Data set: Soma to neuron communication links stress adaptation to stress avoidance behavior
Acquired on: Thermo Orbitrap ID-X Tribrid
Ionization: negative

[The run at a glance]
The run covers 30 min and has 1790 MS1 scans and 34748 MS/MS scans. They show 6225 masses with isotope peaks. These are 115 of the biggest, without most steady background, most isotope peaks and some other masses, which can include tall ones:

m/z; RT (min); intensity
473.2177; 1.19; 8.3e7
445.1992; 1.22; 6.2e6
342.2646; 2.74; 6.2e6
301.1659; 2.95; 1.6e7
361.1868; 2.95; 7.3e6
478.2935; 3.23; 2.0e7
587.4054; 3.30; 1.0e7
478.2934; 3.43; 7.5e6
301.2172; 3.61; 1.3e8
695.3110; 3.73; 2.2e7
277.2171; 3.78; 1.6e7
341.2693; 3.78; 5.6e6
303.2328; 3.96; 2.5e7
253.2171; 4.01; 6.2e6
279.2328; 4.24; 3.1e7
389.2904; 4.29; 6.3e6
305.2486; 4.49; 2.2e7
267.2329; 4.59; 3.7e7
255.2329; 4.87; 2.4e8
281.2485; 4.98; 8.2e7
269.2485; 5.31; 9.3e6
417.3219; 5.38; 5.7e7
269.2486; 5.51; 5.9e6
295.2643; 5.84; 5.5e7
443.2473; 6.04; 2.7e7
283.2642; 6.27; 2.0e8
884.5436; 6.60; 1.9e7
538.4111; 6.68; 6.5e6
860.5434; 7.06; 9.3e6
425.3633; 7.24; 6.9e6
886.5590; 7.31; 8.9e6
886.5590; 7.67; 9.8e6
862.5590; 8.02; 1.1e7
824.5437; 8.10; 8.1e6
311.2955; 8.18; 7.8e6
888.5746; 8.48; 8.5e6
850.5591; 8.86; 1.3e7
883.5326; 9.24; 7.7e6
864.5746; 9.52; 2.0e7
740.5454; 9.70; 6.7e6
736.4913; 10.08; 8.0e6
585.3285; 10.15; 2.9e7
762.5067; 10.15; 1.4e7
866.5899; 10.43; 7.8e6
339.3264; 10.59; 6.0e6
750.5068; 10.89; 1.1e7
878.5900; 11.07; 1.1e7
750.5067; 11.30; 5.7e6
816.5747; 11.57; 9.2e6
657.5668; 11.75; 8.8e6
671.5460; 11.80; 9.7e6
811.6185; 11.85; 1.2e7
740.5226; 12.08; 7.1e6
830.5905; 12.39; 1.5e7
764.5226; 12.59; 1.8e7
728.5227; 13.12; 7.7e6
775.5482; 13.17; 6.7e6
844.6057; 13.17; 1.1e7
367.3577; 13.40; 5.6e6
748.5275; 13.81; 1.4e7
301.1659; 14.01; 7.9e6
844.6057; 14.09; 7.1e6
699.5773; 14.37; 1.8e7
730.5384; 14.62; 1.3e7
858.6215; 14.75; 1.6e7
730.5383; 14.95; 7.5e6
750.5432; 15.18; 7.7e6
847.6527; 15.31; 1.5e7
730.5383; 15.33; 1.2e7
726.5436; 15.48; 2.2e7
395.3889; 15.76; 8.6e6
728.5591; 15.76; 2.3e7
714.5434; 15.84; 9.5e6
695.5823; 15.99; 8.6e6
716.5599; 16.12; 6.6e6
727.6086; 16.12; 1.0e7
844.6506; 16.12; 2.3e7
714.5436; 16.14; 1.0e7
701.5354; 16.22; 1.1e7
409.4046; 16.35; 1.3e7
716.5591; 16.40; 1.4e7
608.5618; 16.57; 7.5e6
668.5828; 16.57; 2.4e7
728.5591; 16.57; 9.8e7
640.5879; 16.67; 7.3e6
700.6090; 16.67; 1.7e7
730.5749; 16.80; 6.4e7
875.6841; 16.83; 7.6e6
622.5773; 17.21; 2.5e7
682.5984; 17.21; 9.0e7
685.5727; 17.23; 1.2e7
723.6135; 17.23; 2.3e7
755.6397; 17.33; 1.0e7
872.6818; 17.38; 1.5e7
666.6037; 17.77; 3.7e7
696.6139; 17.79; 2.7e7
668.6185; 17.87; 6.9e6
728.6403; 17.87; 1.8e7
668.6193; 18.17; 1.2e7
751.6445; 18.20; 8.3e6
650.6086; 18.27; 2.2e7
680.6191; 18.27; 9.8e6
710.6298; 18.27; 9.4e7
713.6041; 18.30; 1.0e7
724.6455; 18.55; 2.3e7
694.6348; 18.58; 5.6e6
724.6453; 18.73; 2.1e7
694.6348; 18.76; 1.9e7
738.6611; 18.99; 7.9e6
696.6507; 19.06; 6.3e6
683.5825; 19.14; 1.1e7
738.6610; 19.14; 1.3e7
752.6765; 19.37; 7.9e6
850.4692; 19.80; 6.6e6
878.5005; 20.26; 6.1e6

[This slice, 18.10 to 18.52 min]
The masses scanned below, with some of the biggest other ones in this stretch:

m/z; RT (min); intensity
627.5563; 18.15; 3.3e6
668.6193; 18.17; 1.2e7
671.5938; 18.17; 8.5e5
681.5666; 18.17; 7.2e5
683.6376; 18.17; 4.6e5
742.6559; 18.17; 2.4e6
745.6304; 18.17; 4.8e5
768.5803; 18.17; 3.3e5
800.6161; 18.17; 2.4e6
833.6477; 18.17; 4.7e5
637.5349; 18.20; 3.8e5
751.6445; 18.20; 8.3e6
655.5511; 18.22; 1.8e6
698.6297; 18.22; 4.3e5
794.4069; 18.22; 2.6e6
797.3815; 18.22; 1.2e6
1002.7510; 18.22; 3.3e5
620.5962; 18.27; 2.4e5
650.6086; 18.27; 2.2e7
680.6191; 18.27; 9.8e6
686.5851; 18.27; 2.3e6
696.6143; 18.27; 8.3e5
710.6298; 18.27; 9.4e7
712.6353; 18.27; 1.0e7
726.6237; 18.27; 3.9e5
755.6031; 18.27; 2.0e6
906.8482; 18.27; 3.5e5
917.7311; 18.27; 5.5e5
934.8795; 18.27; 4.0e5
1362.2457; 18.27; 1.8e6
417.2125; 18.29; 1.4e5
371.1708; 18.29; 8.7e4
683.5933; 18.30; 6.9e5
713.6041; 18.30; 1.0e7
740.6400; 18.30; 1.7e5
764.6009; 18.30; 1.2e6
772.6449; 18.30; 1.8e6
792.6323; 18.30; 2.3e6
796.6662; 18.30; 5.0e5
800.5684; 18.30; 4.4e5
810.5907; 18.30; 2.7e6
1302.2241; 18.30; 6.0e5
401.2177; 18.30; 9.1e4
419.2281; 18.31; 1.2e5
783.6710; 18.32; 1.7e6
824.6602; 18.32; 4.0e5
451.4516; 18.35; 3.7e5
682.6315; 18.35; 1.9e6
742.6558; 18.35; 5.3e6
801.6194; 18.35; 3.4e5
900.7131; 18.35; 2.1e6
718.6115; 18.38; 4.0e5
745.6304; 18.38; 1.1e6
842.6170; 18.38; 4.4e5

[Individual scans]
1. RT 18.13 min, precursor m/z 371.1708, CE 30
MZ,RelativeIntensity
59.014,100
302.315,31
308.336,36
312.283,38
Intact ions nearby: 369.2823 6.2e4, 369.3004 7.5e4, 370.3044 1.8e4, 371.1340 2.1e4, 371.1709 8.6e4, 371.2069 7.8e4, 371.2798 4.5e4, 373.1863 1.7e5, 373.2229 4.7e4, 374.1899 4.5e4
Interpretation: Ion formula probably C18H27O8-. The spectrum may be mixed.

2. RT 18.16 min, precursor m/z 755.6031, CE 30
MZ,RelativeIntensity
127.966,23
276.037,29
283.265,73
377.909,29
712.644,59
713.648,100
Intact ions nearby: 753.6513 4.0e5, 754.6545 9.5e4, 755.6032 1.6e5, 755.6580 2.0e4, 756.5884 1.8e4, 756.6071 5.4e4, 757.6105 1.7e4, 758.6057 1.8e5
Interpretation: Ion formula probably C44H83O9-. A better scan would help confirm this. Some main peaks are unassigned, so the spectrum may be mixed.

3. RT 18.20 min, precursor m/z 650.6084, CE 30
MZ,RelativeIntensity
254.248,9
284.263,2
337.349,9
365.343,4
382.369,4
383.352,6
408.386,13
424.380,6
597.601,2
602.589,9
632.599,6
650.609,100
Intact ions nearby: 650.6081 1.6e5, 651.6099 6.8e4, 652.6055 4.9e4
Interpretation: The ion is C41H80NO4-.
Fragment ions:
  650.609 C41H80NO4- (precursor)
  632.599 C41H78NO3- loss of H2O
  602.589 C40H76NO2- loss of CH4O2
  424.380 C26H50NO3-
  408.386 C26H50NO2-
  383.352 C24H47O3-
  382.369 C24H48NO2-
  365.343 C24H45O2-
  254.248 C16H32NO-

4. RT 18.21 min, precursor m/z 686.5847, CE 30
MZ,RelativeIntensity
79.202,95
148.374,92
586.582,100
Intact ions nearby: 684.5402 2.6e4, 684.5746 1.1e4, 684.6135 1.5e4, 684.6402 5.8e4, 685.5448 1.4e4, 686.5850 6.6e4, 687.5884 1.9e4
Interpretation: Elutes with scan 3, and together they fit one molecule, C41H81NO4, as [M-H]- there and [M+Cl]- here. The ion is then C41H81ClNO4-.

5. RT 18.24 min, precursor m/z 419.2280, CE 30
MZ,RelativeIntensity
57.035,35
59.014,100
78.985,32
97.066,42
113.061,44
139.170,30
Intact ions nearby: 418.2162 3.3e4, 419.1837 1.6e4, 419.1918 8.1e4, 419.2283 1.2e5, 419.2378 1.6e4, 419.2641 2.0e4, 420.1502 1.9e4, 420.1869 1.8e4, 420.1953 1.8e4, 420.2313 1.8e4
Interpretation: The ion is C20H35O9-.
Fragment ions:
  113.061 C6H9O2-
  97.066 C6H9O-
  59.014 C2H3O2-
  57.035 C3H5O-

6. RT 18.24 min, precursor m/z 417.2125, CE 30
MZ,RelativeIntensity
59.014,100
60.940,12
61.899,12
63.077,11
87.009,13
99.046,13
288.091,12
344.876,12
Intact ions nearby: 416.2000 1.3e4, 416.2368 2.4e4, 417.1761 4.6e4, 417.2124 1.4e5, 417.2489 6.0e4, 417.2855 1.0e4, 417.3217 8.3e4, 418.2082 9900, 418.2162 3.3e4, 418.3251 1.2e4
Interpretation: The ion is C20H33O9-.
Fragment ions:
  99.046 C5H7O2-
  87.009 C3H3O3-
  59.014 C2H3O2-

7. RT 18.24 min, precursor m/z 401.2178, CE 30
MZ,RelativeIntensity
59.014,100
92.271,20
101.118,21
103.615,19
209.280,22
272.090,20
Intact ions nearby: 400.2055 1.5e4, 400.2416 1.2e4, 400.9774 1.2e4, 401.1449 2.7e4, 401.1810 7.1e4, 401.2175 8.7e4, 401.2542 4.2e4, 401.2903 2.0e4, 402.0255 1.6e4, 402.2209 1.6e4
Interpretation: Ion formula probably C20H33O8-. The spectrum may be mixed.
Fragment ions:
  272.090 C12H16O7-•
  59.014 C2H3O2-

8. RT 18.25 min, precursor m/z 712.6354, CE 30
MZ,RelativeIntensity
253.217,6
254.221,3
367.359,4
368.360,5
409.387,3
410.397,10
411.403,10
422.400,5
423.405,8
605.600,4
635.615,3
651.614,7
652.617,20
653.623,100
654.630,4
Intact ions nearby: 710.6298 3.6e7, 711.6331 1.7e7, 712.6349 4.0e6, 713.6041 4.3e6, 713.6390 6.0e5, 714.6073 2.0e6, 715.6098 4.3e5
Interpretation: Neutral losses: C2H4O2 to 652.617. Tentative formulas, best first: C45H82N3O3- 0.56. The first would be C45H83N3O3 as [M-H]-. If C45H82N3O3-: fragments: 654.630 C43H80N3O-, 422.400 C27H52NO2-, 253.217 C16H29O2-. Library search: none.

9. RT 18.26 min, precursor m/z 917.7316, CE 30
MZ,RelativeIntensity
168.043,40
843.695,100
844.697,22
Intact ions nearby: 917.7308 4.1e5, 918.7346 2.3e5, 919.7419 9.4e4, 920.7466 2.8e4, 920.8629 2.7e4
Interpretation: Tentatively the lipid SM 44:1;O3 (C49H99N2O7P, [M+CH3COO]-).
Fragment ions:
  843.695 C48H96N2O7P- loss of C3H6O2
  168.043 C4H11NO4P-

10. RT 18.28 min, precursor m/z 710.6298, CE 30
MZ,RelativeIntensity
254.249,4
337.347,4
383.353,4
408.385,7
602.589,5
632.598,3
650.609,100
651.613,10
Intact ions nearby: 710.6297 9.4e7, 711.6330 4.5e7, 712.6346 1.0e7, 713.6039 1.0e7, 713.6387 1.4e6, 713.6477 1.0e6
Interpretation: The ion is C43H84NO6-.
Fragment ions:
  650.609 C41H80NO4- loss of C2H4O2
  602.589 C40H76NO2-
  408.385 C26H50NO2-
  337.347 C23H45O-

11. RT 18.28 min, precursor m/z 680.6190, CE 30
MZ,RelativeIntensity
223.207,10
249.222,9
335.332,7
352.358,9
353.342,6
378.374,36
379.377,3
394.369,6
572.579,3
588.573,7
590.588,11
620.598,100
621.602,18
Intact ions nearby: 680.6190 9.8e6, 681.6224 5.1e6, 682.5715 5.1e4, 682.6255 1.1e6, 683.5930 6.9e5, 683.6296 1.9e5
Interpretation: The ion is C42H82NO5-. Likely class: Sphingolipids.
Fragment ions:
  620.598 C40H78NO3- loss of C2H4O2
  590.588 C39H76NO2- loss of C3H6O3
  588.573 C39H74NO2- loss of C3H8O3
  394.369 C25H48NO2-
  378.374 C25H48NO-
  353.342 C23H45O2-
  352.358 C23H46NO-
  335.332 C23H43O-
  249.222 C17H29O-
  223.207 C15H27O-

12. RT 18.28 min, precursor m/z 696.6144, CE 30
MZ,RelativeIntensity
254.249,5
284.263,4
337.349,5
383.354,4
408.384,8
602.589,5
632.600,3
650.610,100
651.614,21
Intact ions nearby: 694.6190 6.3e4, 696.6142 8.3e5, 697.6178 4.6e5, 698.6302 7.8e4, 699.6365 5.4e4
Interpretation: Comes out with scan 3, and together they fit one molecule, C41H81NO4, as [M-H]- there and [M+HCOO]- here. That would make the ion C42H82NO6-.
Fragment ions:
  650.610 C41H80NO4- loss of CH2O2
  602.589 C40H76NO2- loss of C2H6O4
  408.384 C26H50NO2-
  383.354 C24H47O3-
  254.249 C16H32NO-

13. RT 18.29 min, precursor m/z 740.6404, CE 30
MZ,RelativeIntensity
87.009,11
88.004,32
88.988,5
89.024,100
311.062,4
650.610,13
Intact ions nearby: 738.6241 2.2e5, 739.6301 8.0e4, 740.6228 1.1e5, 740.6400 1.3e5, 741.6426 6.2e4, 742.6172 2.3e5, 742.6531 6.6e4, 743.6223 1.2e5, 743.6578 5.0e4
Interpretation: Ion formula probably C44H86NO7-. This ion alone may not settle the call.
Fragment ions:
  650.610 C41H80NO4- loss of C3H6O3
  89.024 C3H5O3-
  88.988 C2HO4-
  88.004 C2H2NO3-
  87.009 C3H3O3-

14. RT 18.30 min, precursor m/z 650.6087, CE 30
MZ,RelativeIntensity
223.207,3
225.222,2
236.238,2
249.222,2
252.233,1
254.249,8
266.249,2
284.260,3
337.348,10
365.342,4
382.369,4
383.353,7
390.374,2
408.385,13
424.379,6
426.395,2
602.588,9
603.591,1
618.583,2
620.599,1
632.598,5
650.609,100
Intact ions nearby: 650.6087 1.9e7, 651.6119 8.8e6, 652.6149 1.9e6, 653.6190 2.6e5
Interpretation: Appears at about the same time as scan 10, and together they fit one molecule, C41H81NO4, as [M+CH3COO]- there and [M-H]- here. The ion is then C41H80NO4-.
Fragment ions:
  650.609 C41H80NO4- (precursor)
  632.598 C41H78NO3- loss of H2O
  620.599 C40H78NO3- loss of CH2O
  618.583 C40H76NO3- loss of CH4O
  602.588 C40H76NO2- loss of CH4O2
  426.395 C26H52NO3-
  424.379 C26H50NO3-
  408.385 C26H50NO2-
  390.374 C26H48NO-
  383.353 C24H47O3-
  382.369 C24H48NO2-
  365.342 C24H45O2-
  337.348 C23H45O-
  284.260 C17H34NO2-
  266.249 C17H32NO-
  254.249 C16H32NO-
  252.233 C16H30NO-
  249.222 C17H29O-
  236.238 C16H30N-
  225.222 C15H29O-
  223.207 C15H27O-

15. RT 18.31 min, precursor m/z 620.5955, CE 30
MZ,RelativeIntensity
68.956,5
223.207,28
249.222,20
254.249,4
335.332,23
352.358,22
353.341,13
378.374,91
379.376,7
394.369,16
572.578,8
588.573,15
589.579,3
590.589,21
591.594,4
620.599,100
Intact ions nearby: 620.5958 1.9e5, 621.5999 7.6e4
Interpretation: Appears at about the same time as scan 11, and together they fit one molecule, C40H79NO3, as [M+CH3COO]- there and [M-H]- here. That would make the ion C40H78NO3-.
Fragment ions:
  620.599 C40H78NO3- (precursor)
  590.589 C39H76NO2- loss of CH2O
  588.573 C39H74NO2- loss of CH4O
  572.578 C39H74NO- loss of CH4O2
  394.369 C25H48NO2-
  378.374 C25H48NO-
  353.341 C23H45O2-
  352.358 C23H46NO-
  335.332 C23H43O-
  254.249 C16H32NO-
  249.222 C17H29O-
  223.207 C15H27O-

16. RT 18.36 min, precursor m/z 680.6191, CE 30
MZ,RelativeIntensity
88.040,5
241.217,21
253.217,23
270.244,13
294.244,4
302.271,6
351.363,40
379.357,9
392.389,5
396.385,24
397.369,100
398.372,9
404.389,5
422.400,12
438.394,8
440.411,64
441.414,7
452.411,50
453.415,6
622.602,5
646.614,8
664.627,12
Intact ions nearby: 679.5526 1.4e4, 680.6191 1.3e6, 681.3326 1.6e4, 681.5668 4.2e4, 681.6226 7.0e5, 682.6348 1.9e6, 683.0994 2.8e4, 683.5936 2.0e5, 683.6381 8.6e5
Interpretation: Comes out with scan 13, and together they fit one molecule, C42H83NO5, as [M+CH3COO]- there and [M-H]- here. That would make the ion C42H82NO5-.
Fragment ions:
  452.411 C28H54NO3-
  440.411 C27H54NO3-
  438.394 C27H52NO3-
  422.400 C27H52NO2-
  404.389 C27H50NO-
  397.369 C25H49O3-
  396.385 C25H50NO2-
  392.389 C26H50NO-
  379.357 C25H47O2-
  351.363 C24H47O-
  302.271 C17H36NO3-
  294.244 C18H32NO2-
  270.244 C16H32NO2-
  253.217 C16H29O2-
  241.217 C15H29O2-
  88.040 C3H6NO2-

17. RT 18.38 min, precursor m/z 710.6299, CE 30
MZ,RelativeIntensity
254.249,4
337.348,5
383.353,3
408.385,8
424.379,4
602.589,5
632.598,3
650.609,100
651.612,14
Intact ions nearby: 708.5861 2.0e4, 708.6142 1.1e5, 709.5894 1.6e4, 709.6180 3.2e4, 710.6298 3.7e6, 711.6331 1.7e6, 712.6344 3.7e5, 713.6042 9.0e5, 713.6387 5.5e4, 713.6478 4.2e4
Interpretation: The ion is C43H84NO6-.
Fragment ions:
  650.609 C41H80NO4- loss of C2H4O2
  602.589 C40H76NO2-
  408.385 C26H50NO2-
  337.348 C23H45O-
  254.249 C16H32NO-

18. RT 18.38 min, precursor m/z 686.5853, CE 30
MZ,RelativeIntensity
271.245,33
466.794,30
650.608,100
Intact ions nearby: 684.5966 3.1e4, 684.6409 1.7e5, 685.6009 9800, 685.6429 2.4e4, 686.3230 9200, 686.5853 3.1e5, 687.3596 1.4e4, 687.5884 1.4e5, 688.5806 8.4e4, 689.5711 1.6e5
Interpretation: Elutes with scan 3, and together they fit one molecule, C41H81NO4, as [M-H]- there and [M+Cl]- here. Probably Cer 41:1;O3, C41H81NO4, as [M+Cl]-. This ion alone may not settle the call.
Fragment ions:
  650.608 C41H80NO4- loss of HCl

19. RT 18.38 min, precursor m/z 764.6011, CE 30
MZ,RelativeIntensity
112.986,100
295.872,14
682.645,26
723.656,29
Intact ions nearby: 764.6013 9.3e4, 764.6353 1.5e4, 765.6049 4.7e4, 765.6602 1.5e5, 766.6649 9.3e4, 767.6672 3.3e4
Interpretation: Comes out with scan 18, and together they fit one molecule, C41H81NO4, as [M+Cl]- there and [M+CF3COO]- here. Probably Cer 41:1;O3, C41H81NO4, as [M+CF3COO]-. This ion alone may not settle the call.
Fragment ions:
  112.986 C2F3O2-

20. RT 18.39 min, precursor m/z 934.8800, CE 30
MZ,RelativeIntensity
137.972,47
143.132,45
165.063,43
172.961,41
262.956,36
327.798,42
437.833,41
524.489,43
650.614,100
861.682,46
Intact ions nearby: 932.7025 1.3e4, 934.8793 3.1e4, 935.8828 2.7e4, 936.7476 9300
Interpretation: Ion formula probably C59H116NO6-. A better scan would help confirm this. Some main peaks are unassigned, so the spectrum may be mixed.

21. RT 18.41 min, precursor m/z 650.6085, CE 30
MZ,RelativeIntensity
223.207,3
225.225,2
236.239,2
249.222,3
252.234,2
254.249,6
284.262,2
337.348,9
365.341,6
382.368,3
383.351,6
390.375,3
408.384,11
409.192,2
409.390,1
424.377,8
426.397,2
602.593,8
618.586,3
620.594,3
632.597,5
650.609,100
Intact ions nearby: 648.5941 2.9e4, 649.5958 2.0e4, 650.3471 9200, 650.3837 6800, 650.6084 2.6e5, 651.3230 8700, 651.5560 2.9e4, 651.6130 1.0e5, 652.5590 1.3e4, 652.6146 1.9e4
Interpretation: Comes out with scan 18, and the two masses fit one molecule, C41H81NO4, as [M+Cl]- there and [M-H]- here. The ion is then C41H80NO4-.

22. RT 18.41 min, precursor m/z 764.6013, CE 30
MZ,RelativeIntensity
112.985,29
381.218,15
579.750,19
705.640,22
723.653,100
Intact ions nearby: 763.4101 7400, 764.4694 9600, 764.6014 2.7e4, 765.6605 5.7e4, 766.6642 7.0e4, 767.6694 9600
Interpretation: Elutes with scan 18, and the two masses fit one molecule, C41H81NO4, as [M+Cl]- there and [M+CF3COO]- here. So this ion is probably C43H81F3NO6-.

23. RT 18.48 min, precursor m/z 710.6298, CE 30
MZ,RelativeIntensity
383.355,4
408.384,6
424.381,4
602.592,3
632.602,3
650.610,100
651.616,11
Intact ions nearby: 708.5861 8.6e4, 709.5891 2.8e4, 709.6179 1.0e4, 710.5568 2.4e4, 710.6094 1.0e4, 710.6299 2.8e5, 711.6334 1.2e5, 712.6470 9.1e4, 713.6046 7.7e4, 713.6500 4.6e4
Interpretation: The ion is C43H84NO6-.
Fragment ions:
  650.610 C41H80NO4- loss of C2H4O2
  408.384 C26H50NO2-

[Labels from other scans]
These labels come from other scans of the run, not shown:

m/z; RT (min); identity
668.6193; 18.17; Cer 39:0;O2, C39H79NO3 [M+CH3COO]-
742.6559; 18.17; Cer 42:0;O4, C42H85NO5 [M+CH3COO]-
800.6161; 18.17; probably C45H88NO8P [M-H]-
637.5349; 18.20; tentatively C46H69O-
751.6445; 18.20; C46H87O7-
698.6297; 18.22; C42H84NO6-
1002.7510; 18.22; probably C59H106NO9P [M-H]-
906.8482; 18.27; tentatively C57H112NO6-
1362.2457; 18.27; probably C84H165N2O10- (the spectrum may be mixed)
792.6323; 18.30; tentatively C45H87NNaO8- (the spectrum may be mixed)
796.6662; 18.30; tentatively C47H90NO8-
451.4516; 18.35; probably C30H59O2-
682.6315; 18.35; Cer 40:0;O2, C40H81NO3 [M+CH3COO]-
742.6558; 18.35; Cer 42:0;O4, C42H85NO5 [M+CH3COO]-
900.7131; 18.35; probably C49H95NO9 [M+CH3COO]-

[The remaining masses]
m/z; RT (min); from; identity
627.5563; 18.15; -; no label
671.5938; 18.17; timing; probably [M+NO3]- of the molecule that gives 668.6193 (Cer 39:0;O2)
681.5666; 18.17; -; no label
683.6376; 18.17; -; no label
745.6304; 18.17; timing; probably [M+NO3]- of the molecule that gives 742.6559 (Cer 42:0;O4)
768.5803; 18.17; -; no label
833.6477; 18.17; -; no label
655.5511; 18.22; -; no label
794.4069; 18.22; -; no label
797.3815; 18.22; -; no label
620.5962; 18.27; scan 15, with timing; probably [M-H]- of the molecule that gives 680.6191 (C40H79NO3)
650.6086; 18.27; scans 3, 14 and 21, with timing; probably [M-H]- of the molecule that gives 686.5851 (likely Cer 41:1;O3)
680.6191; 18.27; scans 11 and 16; C42H82NO5-, which with 620.5962 and 683.5933 fits [M+CH3COO]- of C40H79NO3
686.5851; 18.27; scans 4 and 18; likely Cer 41:1;O3, C41H81NO4 [M+Cl]-
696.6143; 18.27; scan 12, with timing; probably [M+HCOO]- of the molecule that gives 686.5851 (likely Cer 41:1;O3)
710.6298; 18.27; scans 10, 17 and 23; C43H84NO6-
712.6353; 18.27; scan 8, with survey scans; probably an isotope peak of 710.6298
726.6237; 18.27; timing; probably [M+HCOO]- of the molecule that gives 740.6400 (tentatively C42H83NO5)
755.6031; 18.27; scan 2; tentatively C44H83O9- (the spectrum may be mixed)
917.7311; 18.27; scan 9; tentatively SM 44:1;O3, C49H99N2O7P [M+CH3COO]-
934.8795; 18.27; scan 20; tentatively C59H116NO6- (the spectrum may be mixed)
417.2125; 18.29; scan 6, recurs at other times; C20H33O9- (perhaps background, or a peak's tail)
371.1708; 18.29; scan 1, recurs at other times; tentatively C18H27O8- (the spectrum may be mixed) (perhaps background, or a peak's tail)
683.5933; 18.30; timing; probably [M+NO3]- of the molecule that gives 680.6191 (C40H79NO3)
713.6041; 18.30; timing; probably [M+NO3]- of the molecule that gives 686.5851 (likely Cer 41:1;O3)
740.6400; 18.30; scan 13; tentatively C44H86NO7-, which with 726.6237 fits [M+CH3COO]- of C42H83NO5
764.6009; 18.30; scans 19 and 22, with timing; probably [M+CF3COO]- of the molecule that gives 686.5851 (likely Cer 41:1;O3)
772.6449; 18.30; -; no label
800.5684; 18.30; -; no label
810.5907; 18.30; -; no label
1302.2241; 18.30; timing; probably [2M-H]- of the molecule that gives 686.5851 (likely Cer 41:1;O3)
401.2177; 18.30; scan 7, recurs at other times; tentatively C20H33O8- (the spectrum may be mixed) (perhaps background, or a peak's tail)
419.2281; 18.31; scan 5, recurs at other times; C20H35O9- (perhaps background, or a peak's tail)
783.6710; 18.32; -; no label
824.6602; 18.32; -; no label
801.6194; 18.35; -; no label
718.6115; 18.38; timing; probably [M+Cl]- of the molecule that gives 742.6558 (Cer 42:0;O4)
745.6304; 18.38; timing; probably [M+NO3]- of the molecule that gives 742.6558 (Cer 42:0;O4)
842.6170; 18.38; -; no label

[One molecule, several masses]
- At 18.17 min, 2 masses probably come from one molecule, Cer 39:0;O2 (C39H79NO3): 668.6193 [M+CH3COO]- and 671.5938 [M+NO3]-.
- At 18.17 min, 2 masses probably come from one molecule, Cer 42:0;O4 (C42H85NO5): 742.6559 [M+CH3COO]- and 745.6304 [M+NO3]-.
- At 18.27 min, 6 masses probably come from one molecule, likely Cer 41:1;O3 (C41H81NO4): 686.5851 [M+Cl]-, 650.6086 [M-H]-, 696.6143 [M+HCOO]-, 713.6041 [M+NO3]-, 764.6009 [M+CF3COO]- and 1302.2241 [2M-H]-.
- At 18.27 min, 3 masses probably come from one molecule, C40H79NO3: 680.6191 [M+CH3COO]-, 620.5962 [M-H]- and 683.5933 [M+NO3]-.
- At 18.30 min, 2 masses probably come from one molecule, C42H83NO5: 740.6400 [M+CH3COO]- and 726.6237 [M+HCOO]-.
- At 18.35 min, 3 masses probably come from one molecule, Cer 42:0;O4 (C42H85NO5): 742.6558 [M+CH3COO]-, 718.6115 [M+Cl]- and 745.6304 [M+NO3]-.